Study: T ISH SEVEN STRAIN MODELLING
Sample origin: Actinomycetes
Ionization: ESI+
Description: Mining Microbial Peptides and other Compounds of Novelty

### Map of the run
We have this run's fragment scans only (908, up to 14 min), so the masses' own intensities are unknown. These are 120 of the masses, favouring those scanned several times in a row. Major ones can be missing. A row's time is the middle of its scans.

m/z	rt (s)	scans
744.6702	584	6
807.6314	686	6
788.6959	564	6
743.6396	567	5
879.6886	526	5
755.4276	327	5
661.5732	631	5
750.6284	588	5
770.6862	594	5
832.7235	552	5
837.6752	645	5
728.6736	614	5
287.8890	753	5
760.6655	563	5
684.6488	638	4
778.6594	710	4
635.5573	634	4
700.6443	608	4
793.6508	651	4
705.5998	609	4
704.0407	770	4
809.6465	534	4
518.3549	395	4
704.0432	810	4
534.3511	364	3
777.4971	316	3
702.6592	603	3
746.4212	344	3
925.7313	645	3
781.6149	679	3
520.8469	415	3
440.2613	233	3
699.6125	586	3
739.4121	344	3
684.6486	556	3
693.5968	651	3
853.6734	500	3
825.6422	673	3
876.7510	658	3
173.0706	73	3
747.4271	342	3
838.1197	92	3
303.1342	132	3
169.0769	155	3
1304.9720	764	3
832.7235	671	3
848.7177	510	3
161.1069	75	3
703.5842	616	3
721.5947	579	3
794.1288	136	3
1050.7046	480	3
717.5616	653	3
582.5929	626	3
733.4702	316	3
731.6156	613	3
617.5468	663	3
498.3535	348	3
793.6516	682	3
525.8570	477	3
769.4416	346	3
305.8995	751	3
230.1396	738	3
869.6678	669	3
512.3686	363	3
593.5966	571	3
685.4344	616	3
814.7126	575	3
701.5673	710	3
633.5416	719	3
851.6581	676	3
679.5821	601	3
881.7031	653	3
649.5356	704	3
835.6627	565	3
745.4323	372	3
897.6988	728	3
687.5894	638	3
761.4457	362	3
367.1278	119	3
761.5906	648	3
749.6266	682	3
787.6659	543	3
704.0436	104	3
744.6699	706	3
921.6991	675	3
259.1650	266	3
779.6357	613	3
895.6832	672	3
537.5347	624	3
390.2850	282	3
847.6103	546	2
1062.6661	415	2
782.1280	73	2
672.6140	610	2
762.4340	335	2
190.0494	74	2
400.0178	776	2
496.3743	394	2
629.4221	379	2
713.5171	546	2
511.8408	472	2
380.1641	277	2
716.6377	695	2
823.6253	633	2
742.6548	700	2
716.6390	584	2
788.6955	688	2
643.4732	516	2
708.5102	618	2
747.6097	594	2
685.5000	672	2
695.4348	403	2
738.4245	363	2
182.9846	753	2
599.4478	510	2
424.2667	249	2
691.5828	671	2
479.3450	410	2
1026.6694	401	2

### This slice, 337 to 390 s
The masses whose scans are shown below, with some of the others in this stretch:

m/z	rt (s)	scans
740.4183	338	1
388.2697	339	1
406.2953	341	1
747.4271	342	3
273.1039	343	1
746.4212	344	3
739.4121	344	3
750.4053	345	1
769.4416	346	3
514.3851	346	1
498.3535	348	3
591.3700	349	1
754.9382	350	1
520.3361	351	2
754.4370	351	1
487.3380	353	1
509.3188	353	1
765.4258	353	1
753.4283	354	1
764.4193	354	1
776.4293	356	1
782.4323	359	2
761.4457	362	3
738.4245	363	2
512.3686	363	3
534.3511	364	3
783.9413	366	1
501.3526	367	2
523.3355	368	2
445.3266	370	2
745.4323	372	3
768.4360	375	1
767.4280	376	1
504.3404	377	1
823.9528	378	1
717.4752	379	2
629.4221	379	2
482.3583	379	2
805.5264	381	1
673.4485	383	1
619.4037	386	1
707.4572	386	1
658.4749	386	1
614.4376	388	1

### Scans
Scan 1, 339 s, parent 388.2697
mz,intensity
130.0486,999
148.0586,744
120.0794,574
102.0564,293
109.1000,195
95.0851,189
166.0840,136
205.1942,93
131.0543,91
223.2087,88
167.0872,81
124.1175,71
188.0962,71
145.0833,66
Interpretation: C20H38NO6+; most likely C20H37NO6 as [M+H]+. No structure assigned. Class: Carboxylic acids and derivatives.
Assigned peaks: 205.1942 = C15H25+ | 130.0486 = C5H8NO3+ | 120.0794 = C8H10N+ | 109.1000 = C8H13+ | 95.0851 = C7H11+
Ranked candidates for C20H37NO6 [M+H]+: CCCCCCCCCCCCC(O)CC(=O)NC(CCC(=O)O)C(=O)O (in silico) 0.11 | not listed 0.89

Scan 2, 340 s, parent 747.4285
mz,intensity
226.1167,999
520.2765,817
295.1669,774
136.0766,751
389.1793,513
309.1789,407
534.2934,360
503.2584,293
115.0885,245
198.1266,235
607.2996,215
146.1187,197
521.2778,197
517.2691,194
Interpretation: Fragments with one fitting formula: 136.0766 C8H10NO+. Commonly read as 136.0766 (tyrosine immonium), though other structures fit. No confident formula. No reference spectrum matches.

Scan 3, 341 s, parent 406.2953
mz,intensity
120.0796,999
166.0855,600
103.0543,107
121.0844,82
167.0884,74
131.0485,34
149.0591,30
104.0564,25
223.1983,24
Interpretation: C24H40NO4+; most likely C24H39NO4 as [M+H]+. No structure assigned. Class: Carboxylic acids and derivatives.
Assigned peaks: 166.0855 = C9H12NO2+ | 120.0796 = C8H10N+ | 103.0543 = C8H7+

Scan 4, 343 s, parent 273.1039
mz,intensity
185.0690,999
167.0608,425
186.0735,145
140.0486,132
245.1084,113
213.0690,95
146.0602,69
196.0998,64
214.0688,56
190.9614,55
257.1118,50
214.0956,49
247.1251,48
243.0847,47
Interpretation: [M+H]+ of C18H12N2O; best candidate, uncertain: phenyl(9H-pyrido[3,4-b]indol-1-yl)methanone, O=C(c1ccccc1)c1nccc2c1[nH]c1ccccc12.
Assigned peaks: 245.1084 = C17H13N2+ | 213.0690 = C17H9+ | 185.0690 = C11H9N2O+ | 167.0608 = C11H7N2+ | 146.0602 = C9H8NO+ | 140.0486 = C10H6N+
Ranked candidates for C18H12N2O [M+H]+: phenyl(9H-pyrido[3,4-b]indol-1-yl)methanone, O=C(c1ccccc1)c1nccc2c1[nH]c1ccccc12 0.52 | phenyl(pyrazino[1,2-a]indol-1-yl)methanone, O=C(c1ccccc1)c1nccn2c1cc1ccccc12 0.04 | phenyl(pyrrolo[1,2-a]quinoxalin-4-yl)methanone, O=C(c1ccccc1)c1nc2ccccc2n2cccc12 0.03 | not listed 0.41

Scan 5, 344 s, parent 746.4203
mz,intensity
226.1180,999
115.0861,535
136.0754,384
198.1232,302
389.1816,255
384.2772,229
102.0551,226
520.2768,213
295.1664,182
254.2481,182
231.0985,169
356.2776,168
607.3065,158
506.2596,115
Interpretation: Fragments with one fitting formula: 115.0861 C5H11N2O+, 102.0551 C4H8NO2+. No confident formula. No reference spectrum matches.

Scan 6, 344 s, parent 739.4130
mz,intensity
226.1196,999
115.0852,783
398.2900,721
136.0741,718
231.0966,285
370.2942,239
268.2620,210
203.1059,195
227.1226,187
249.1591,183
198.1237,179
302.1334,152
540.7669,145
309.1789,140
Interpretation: Fragments with one fitting formula: 115.0852 C5H11N2O+. No confident formula. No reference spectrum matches.

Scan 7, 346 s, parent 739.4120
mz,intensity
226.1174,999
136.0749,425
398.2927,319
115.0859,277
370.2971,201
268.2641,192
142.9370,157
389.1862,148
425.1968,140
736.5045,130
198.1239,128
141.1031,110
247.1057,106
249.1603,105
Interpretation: Fragments with one fitting formula: 141.1031 C7H13N2O+, 115.0859 C5H11N2O+. No confident formula. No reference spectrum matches.

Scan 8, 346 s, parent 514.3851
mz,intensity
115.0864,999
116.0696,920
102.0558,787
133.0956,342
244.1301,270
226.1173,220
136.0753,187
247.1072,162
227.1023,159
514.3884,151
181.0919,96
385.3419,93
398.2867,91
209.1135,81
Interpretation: C27H52N3O6+; most likely C27H51N3O6 as [M+H]+. No structure assigned. Class: Carboxylic acids and derivatives.
Assigned peaks: 514.3884 = C27H52N3O6+ (precursor) | 398.2867 = C22H40NO5+ | 385.3419 = C22H45N2O3+ | 247.1072 = C13H15N2O3+ | 227.1023 = C10H15N2O4+ | 226.1173 = C10H16N3O3+ | 209.1135 = C7H17N2O5+ | 136.0753 = C8H10NO+ | 133.0956 = C5H13N2O2+ | 116.0696 = C5H10NO2+ | 115.0864 = C5H11N2O+ | 102.0558 = C4H8NO2+
Ranked candidates for C27H51N3O6 [M+H]+: CCCCCCCCCCCCCCCCC(=O)NC(CCC(=O)O)C(=O)NC(CCCN)C(=O)O (in silico) 0.13 | CCC(C)CCCCCCCCCCCCC(=O)NC(CCC(=O)O)C(=O)NC(CCCN)C(=O)O (in silico) 0.06 | CC(C)CCCCCCCCCCCCCC(=O)NC(CCC(=O)O)C(=O)NC(CCCN)C(=O)O (in silico) 0.04 | not listed 0.77

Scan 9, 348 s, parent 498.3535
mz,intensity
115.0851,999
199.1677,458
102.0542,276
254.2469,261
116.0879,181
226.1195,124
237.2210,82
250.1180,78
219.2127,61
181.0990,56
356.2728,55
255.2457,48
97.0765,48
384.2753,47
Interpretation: C26H48N3O6+; most likely C26H47N3O6 as [M+H]+. No structure assigned.
Assigned peaks: 384.2753 = C21H38NO5+ | 254.2469 = C16H32NO+ | 250.1180 = C12H16N3O3+ | 237.2210 = C16H29O+ | 199.1677 = C12H23O2+ | 115.0851 = C5H11N2O+ | 102.0542 = C4H8NO2+ | 97.0765 = C5H9N2+
Ranked candidates for C26H47N3O6 [M+H]+: CCCCCCCCCCCCCC(O)CC(=O)NC(CCC(=O)O)C(=O)N1CCCC1C(N)=O (in silico) 0.20 | not listed 0.80

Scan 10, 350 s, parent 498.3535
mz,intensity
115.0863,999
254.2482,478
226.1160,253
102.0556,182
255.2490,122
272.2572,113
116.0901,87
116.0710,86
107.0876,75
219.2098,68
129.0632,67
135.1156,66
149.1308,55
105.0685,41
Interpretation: Fragments with one fitting formula: 116.0710 C5H10NO2+, 115.0863 C5H11N2O+, 102.0556 C4H8NO2+. No confident formula. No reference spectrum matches.

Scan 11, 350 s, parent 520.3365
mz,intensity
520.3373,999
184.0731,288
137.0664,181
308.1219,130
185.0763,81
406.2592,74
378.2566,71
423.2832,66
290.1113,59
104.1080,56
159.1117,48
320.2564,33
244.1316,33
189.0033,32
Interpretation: Appears at about the same time as scan 9, and together they fit one molecule, C26H47N3O6, as [M+H]+ there and [M+Na]+ here. Without that clue: LPC 18:2, C26H50NO7P, [M+H]+; lysophosphatidylcholine by its class-specific fragments. The chain is known only by its carbons and double bonds.
Assigned peaks: 520.3373 = C26H51NO7P+ (precursor) | 423.2832 = C21H44O6P+ | 320.2564 = C20H34NO2+ | 184.0731 = C5H15NO4P+ | 104.1080 = C5H14NO+

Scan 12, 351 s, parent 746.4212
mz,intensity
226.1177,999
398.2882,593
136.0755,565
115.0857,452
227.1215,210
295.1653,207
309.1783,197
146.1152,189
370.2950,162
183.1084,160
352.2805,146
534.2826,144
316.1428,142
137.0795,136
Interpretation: Fragments with one fitting formula: 115.0857 C5H11N2O+. No confident formula. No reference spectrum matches.

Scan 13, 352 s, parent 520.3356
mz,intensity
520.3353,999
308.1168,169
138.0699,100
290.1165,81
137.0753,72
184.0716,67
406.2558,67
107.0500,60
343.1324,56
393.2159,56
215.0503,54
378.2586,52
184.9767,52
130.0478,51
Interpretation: Elutes with scan 9, and the two masses fit one molecule, C26H47N3O6, as [M+H]+ there and [M+Na]+ here. Without that clue: Fragments with one fitting formula: 107.0500 C7H7O+. No confident formula. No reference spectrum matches.

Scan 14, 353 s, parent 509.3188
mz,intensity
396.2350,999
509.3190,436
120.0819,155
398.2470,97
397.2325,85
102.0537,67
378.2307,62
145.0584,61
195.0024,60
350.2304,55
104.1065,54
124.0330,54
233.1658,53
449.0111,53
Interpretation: Fragments with one fitting formula: 104.1065 C5H14NO+, 102.0537 C4H8NO2+. No confident formula. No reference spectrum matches.

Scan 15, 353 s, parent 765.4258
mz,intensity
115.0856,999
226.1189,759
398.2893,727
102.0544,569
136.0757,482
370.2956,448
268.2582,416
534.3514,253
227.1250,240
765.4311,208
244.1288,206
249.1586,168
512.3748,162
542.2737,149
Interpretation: Fragments with one fitting formula: 115.0856 C5H11N2O+, 102.0544 C4H8NO2+. No confident formula. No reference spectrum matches.

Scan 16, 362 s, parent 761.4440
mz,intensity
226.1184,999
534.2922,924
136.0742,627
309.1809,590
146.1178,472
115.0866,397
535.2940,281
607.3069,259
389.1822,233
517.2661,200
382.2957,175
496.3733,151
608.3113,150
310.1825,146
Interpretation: Fragments with one fitting formula: 115.0866 C5H11N2O+. No confident formula. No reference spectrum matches.

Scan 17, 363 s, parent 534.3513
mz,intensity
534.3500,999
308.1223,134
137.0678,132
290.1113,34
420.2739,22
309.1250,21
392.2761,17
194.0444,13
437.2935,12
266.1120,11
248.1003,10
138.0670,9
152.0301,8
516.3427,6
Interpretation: C27H49N3NaO6+; most likely C27H49N3O6 as [M+Na]+. No structure assigned. This scan alone may not settle the call.
Assigned peaks: 534.3500 = C27H49N3NaO6+ (precursor) | 516.3427 = C27H47N3NaO5+ | 308.1223 = C12H19N3NaO5+ | 194.0444 = C9H8NO4+ | 137.0678 = C5H10N2NaO+

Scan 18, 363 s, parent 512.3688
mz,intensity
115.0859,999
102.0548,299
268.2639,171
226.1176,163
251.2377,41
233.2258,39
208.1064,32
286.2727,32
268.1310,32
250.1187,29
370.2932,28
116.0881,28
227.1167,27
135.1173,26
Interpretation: Elutes with scan 17, and the two masses fit one molecule, C27H49N3O6, as [M+Na]+ there and [M+H]+ here. So this ion is probably C27H50N3O6+.
Assigned peaks: 268.2639 = C17H34NO+ | 251.2377 = C17H31O+ | 226.1176 = C10H16N3O3+ | 115.0859 = C5H11N2O+ | 102.0548 = C4H8NO2+
Ranked candidates for C27H49N3O6 [M+H]+: CCCCCCCCCCCCCCC(O)CC(=O)NC(CCC(=O)O)C(=O)N1CCCC1C(N)=O (in silico) 0.06 | CCCCCCCCCCCCCCC(O)CC(=O)NC(CCC(=O)O)C(=O)NC1CCCNC1=O (in silico) 0.04 | not listed 0.90

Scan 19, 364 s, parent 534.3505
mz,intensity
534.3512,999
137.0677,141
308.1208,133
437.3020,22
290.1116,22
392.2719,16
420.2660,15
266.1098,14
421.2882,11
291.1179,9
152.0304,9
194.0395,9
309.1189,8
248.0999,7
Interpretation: C27H49N3NaO6+; most likely C27H49N3O6 as [M+Na]+. No structure assigned.
Assigned peaks: 534.3512 = C27H49N3NaO6+ (precursor) | 437.3020 = C24H41N2O5+ | 421.2882 = C23H42NaO5+ | 308.1208 = C12H19N3NaO5+ | 266.1098 = C10H17N3NaO4+ | 248.0999 = C10H15N3NaO3+ | 137.0677 = C5H10N2NaO+

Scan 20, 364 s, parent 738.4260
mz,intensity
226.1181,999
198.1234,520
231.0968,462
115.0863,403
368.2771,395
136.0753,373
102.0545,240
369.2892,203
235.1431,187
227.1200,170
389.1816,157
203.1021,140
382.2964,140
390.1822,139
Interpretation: Fragments with one fitting formula: 115.0863 C5H11N2O+, 102.0545 C4H8NO2+. No confident formula. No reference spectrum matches.

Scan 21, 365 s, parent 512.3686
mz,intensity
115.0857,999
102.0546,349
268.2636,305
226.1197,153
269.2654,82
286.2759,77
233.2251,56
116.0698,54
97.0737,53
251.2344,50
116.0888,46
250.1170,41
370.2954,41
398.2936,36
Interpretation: Appears at about the same time as scan 17, and the two masses fit one molecule, C27H49N3O6, as [M+Na]+ there and [M+H]+ here. So this ion is probably C27H50N3O6+.
Assigned peaks: 370.2954 = C21H40NO4+ | 268.2636 = C17H34NO+ | 250.1170 = C12H16N3O3+ | 233.2251 = C17H29+ | 116.0698 = C5H10NO2+ | 115.0857 = C5H11N2O+ | 102.0546 = C4H8NO2+
Ranked candidates for C27H49N3O6 [M+H]+: CCCCCCCCCCCCCCC(O)CC(=O)NC(CCC(=O)O)C(=O)N1CCCC1C(N)=O (in silico) 0.06 | CCCCCCCCCCCCCCC(O)CC(=O)NC(CCC(=O)O)C(=O)NC1CCCNC1=O (in silico) 0.04 | not listed 0.90

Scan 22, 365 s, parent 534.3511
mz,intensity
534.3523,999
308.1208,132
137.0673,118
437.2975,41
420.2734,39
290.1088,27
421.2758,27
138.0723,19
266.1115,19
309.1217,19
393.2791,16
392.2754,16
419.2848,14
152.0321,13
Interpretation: C27H49N3NaO6+; most likely C27H49N3O6 as [M+Na]+. No structure assigned.
Assigned peaks: 534.3523 = C27H49N3NaO6+ (precursor) | 419.2848 = C22H40N2NaO4+ | 308.1208 = C12H19N3NaO5+ | 290.1088 = C12H17N3NaO4+ | 152.0321 = C5H7NNaO3+ | 137.0673 = C5H10N2NaO+

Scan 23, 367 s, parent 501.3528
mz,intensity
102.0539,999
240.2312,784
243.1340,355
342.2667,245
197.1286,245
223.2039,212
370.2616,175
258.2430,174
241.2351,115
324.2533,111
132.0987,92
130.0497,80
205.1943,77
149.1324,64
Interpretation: C26H49N2O7+; most likely C26H48N2O7 as [M+H]+. No structure assigned. Class: Carboxylic acids and derivatives.
Assigned peaks: 324.2533 = C19H34NO3+ | 258.2430 = C15H32NO2+ | 243.1340 = C11H19N2O4+ | 240.2312 = C15H30NO+ | 223.2039 = C15H27O+ | 205.1943 = C15H25+ | 197.1286 = C10H17N2O2+ | 149.1324 = C11H17+ | 130.0497 = C5H8NO3+ | 102.0539 = C4H8NO2+
Ranked candidates for C26H48N2O7 [M+H]+: CCCCCCCCCCCCC(O)CC(=O)NC(CCC(=O)O)C(=O)NC(CC(C)C)C(=O)O (in silico) 0.09 | CCCCCCCCCCCCC(O)CC(=O)NC(CCC(=O)O)C(=O)NC(C(=O)O)C(C)CC (in silico) 0.04 | not listed 0.87

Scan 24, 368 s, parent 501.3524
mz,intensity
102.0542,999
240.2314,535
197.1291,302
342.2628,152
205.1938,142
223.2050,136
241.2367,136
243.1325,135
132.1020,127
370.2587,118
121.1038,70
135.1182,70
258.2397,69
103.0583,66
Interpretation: C26H49N2O7+; most likely C26H48N2O7 as [M+H]+. No structure assigned. Class: Carboxylic acids and derivatives.
Assigned peaks: 370.2587 = C20H36NO5+ | 342.2628 = C19H36NO4+ | 243.1325 = C11H19N2O4+ | 240.2314 = C15H30NO+ | 223.2050 = C15H27O+ | 205.1938 = C15H25+ | 197.1291 = C10H17N2O2+ | 132.1020 = C6H14NO2+ | 102.0542 = C4H8NO2+
Ranked candidates for C26H48N2O7 [M+H]+: CCCCCCCCCCCCC(O)CC(=O)NC(CCC(=O)O)C(=O)NC(CC(C)C)C(=O)O (in silico) 0.09 | CCCCCCCCCCCCC(O)CC(=O)NC(CCC(=O)O)C(=O)NC(C(=O)O)C(C)CC (in silico) 0.04 | not listed 0.87

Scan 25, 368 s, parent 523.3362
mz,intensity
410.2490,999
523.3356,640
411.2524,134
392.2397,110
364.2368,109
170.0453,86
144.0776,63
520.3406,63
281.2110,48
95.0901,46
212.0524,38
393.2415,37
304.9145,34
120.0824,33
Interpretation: Comes out with scan 23, and together they fit one molecule, C26H48N2O7, as [M+H]+ there and [M+Na]+ here. That would make the ion C26H48N2NaO7+.
Assigned peaks: 523.3356 = C26H48N2NaO7+ (precursor) | 410.2490 = C20H37NNaO6+ | 392.2397 = C20H35NNaO5+ | 281.2110 = C17H29O3+ | 170.0453 = C7H8NO4+ | 144.0776 = C8H11NNa+

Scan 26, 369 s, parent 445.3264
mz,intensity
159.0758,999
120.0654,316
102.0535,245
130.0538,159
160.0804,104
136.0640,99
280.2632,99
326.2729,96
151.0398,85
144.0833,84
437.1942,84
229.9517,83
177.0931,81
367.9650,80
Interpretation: Fragments with one fitting formula: 120.0654 C4H10NO3+, 102.0535 C4H8NO2+. Ranked ion formulas (unconfirmed): C23H45N2O6+, score 0.42. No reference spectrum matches.

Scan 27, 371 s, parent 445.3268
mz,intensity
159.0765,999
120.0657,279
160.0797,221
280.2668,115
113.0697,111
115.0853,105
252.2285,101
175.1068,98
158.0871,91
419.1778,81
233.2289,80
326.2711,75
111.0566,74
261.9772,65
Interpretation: Fragments with one fitting formula: 120.0657 C4H10NO3+, 115.0853 C5H11N2O+. No confident formula. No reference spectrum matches.

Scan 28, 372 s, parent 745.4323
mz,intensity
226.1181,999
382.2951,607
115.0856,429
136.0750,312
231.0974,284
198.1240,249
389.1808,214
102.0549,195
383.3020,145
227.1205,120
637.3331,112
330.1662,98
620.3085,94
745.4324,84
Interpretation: Fragments with one fitting formula: 115.0856 C5H11N2O+, 102.0549 C4H8NO2+. No confident formula. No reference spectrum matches.

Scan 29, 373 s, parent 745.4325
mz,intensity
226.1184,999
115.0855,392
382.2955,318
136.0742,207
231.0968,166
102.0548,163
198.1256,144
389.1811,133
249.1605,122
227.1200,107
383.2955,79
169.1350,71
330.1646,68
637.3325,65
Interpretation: Fragments with one fitting formula: 115.0855 C5H11N2O+, 102.0548 C4H8NO2+. No confident formula. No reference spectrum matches.

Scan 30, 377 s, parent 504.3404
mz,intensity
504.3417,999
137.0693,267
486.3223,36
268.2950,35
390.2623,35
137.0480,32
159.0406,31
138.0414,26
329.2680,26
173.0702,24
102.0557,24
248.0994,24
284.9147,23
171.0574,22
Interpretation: C26H47N3NaO5+; most likely C26H47N3O5 as [M+Na]+. No structure assigned. This ion alone may not settle the call.
Assigned peaks: 504.3417 = C26H47N3NaO5+ (precursor) | 329.2680 = C19H37O4+ | 248.0994 = C10H15N3NaO3+ | 173.0702 = C10H9N2O+ | 102.0557 = C4H8NO2+

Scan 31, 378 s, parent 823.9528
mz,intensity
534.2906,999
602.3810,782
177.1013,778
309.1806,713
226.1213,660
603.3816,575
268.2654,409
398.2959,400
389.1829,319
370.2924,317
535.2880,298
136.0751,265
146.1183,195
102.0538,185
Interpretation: Fragments with one fitting formula: 146.1183 C7H16NO2+, 102.0538 C4H8NO2+. No confident formula. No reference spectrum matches.

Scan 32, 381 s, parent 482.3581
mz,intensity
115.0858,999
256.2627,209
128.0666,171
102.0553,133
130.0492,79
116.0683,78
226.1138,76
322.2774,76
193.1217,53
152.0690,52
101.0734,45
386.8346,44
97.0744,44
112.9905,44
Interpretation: Comes out with scan 30, and together they fit one molecule, C26H47N3O5, as [M+Na]+ there and [M+H]+ here. So this ion is probably C26H48N3O5+.
Assigned peaks: 256.2627 = C16H34NO+ | 193.1217 = C12H17O2+ | 152.0690 = C8H10NO2+ | 130.0492 = C5H8NO3+ | 115.0858 = C5H11N2O+ | 102.0553 = C4H8NO2+
Ranked candidates for C26H47N3O5 [M+H]+: CCCCCCCCCCCCCCCC(=O)NC(CCC(=O)O)C(=O)NC1CCCNC1=O (in silico) 0.10 | not listed 0.90

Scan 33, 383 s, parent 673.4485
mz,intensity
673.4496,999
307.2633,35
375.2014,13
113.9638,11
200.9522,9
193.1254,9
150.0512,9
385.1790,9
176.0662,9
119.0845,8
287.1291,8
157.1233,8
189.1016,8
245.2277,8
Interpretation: No confident formula. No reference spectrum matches.

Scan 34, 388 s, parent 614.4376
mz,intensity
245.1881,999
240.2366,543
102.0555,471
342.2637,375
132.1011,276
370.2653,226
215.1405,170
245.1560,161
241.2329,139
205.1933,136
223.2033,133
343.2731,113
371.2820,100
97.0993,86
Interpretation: Tentative composition C32H60N3O8+.
Assigned peaks: 342.2637 = C19H36NO4+ | 205.1933 = C15H25+ | 132.1011 = C6H14NO2+ | 102.0555 = C4H8NO2+

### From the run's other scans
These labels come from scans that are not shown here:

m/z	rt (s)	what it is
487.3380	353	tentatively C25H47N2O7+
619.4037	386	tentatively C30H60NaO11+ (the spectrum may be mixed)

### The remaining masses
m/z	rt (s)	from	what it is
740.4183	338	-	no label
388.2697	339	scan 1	probably C20H37NO6 [M+H]+
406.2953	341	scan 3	probably C24H39NO4 [M+H]+
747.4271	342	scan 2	no label
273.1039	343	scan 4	tentatively phenyl(9H-pyrido[3,4-b]indol-1-yl)methanone, C18H12N2O [M+H]+
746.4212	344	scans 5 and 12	no label
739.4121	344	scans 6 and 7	no label
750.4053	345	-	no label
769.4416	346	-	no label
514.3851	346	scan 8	probably C27H51N3O6 [M+H]+
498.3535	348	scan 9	probably C26H47N3O6 [M+H]+
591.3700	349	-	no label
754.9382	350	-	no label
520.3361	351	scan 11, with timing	LPC 18:2, C26H50NO7P [M+H]+, though it may just be [M+Na]+ of the molecule that gives 498.3535 (C26H47N3O6)
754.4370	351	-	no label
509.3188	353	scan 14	no label
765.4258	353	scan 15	no label
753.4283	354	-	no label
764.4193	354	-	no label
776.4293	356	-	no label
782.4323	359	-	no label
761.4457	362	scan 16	no label
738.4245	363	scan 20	no label
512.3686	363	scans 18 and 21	probably C27H49N3O6 [M+H]+
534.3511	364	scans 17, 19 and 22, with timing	probably [M+Na]+ of the molecule that gives 512.3686 (C27H49N3O6)
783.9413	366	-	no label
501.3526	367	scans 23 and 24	probably C26H48N2O7 [M+H]+
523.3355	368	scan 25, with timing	probably [M+Na]+ of the molecule that gives 501.3526 (C26H48N2O7)
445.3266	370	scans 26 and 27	no label
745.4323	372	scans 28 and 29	no label
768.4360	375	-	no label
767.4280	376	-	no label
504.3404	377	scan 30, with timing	probably [M+Na]+ of the molecule that gives 482.3583 (C26H47N3O5)
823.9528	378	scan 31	no label
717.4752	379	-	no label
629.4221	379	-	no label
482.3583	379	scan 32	probably C26H47N3O5 [M+H]+
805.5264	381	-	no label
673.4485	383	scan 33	no label
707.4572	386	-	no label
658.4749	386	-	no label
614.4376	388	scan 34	tentatively C32H60N3O8+

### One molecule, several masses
- At 363 s, 2 masses probably come from one molecule, C27H49N3O6: 512.3686 [M+H]+ and 534.3511 [M+Na]+.
- At 367 s, 2 masses probably come from one molecule, C26H48N2O7: 501.3526 [M+H]+ and 523.3355 [M+Na]+.
- At 379 s, 2 masses probably come from one molecule, C26H47N3O5: 482.3583 [M+H]+ and 504.3404 [M+Na]+.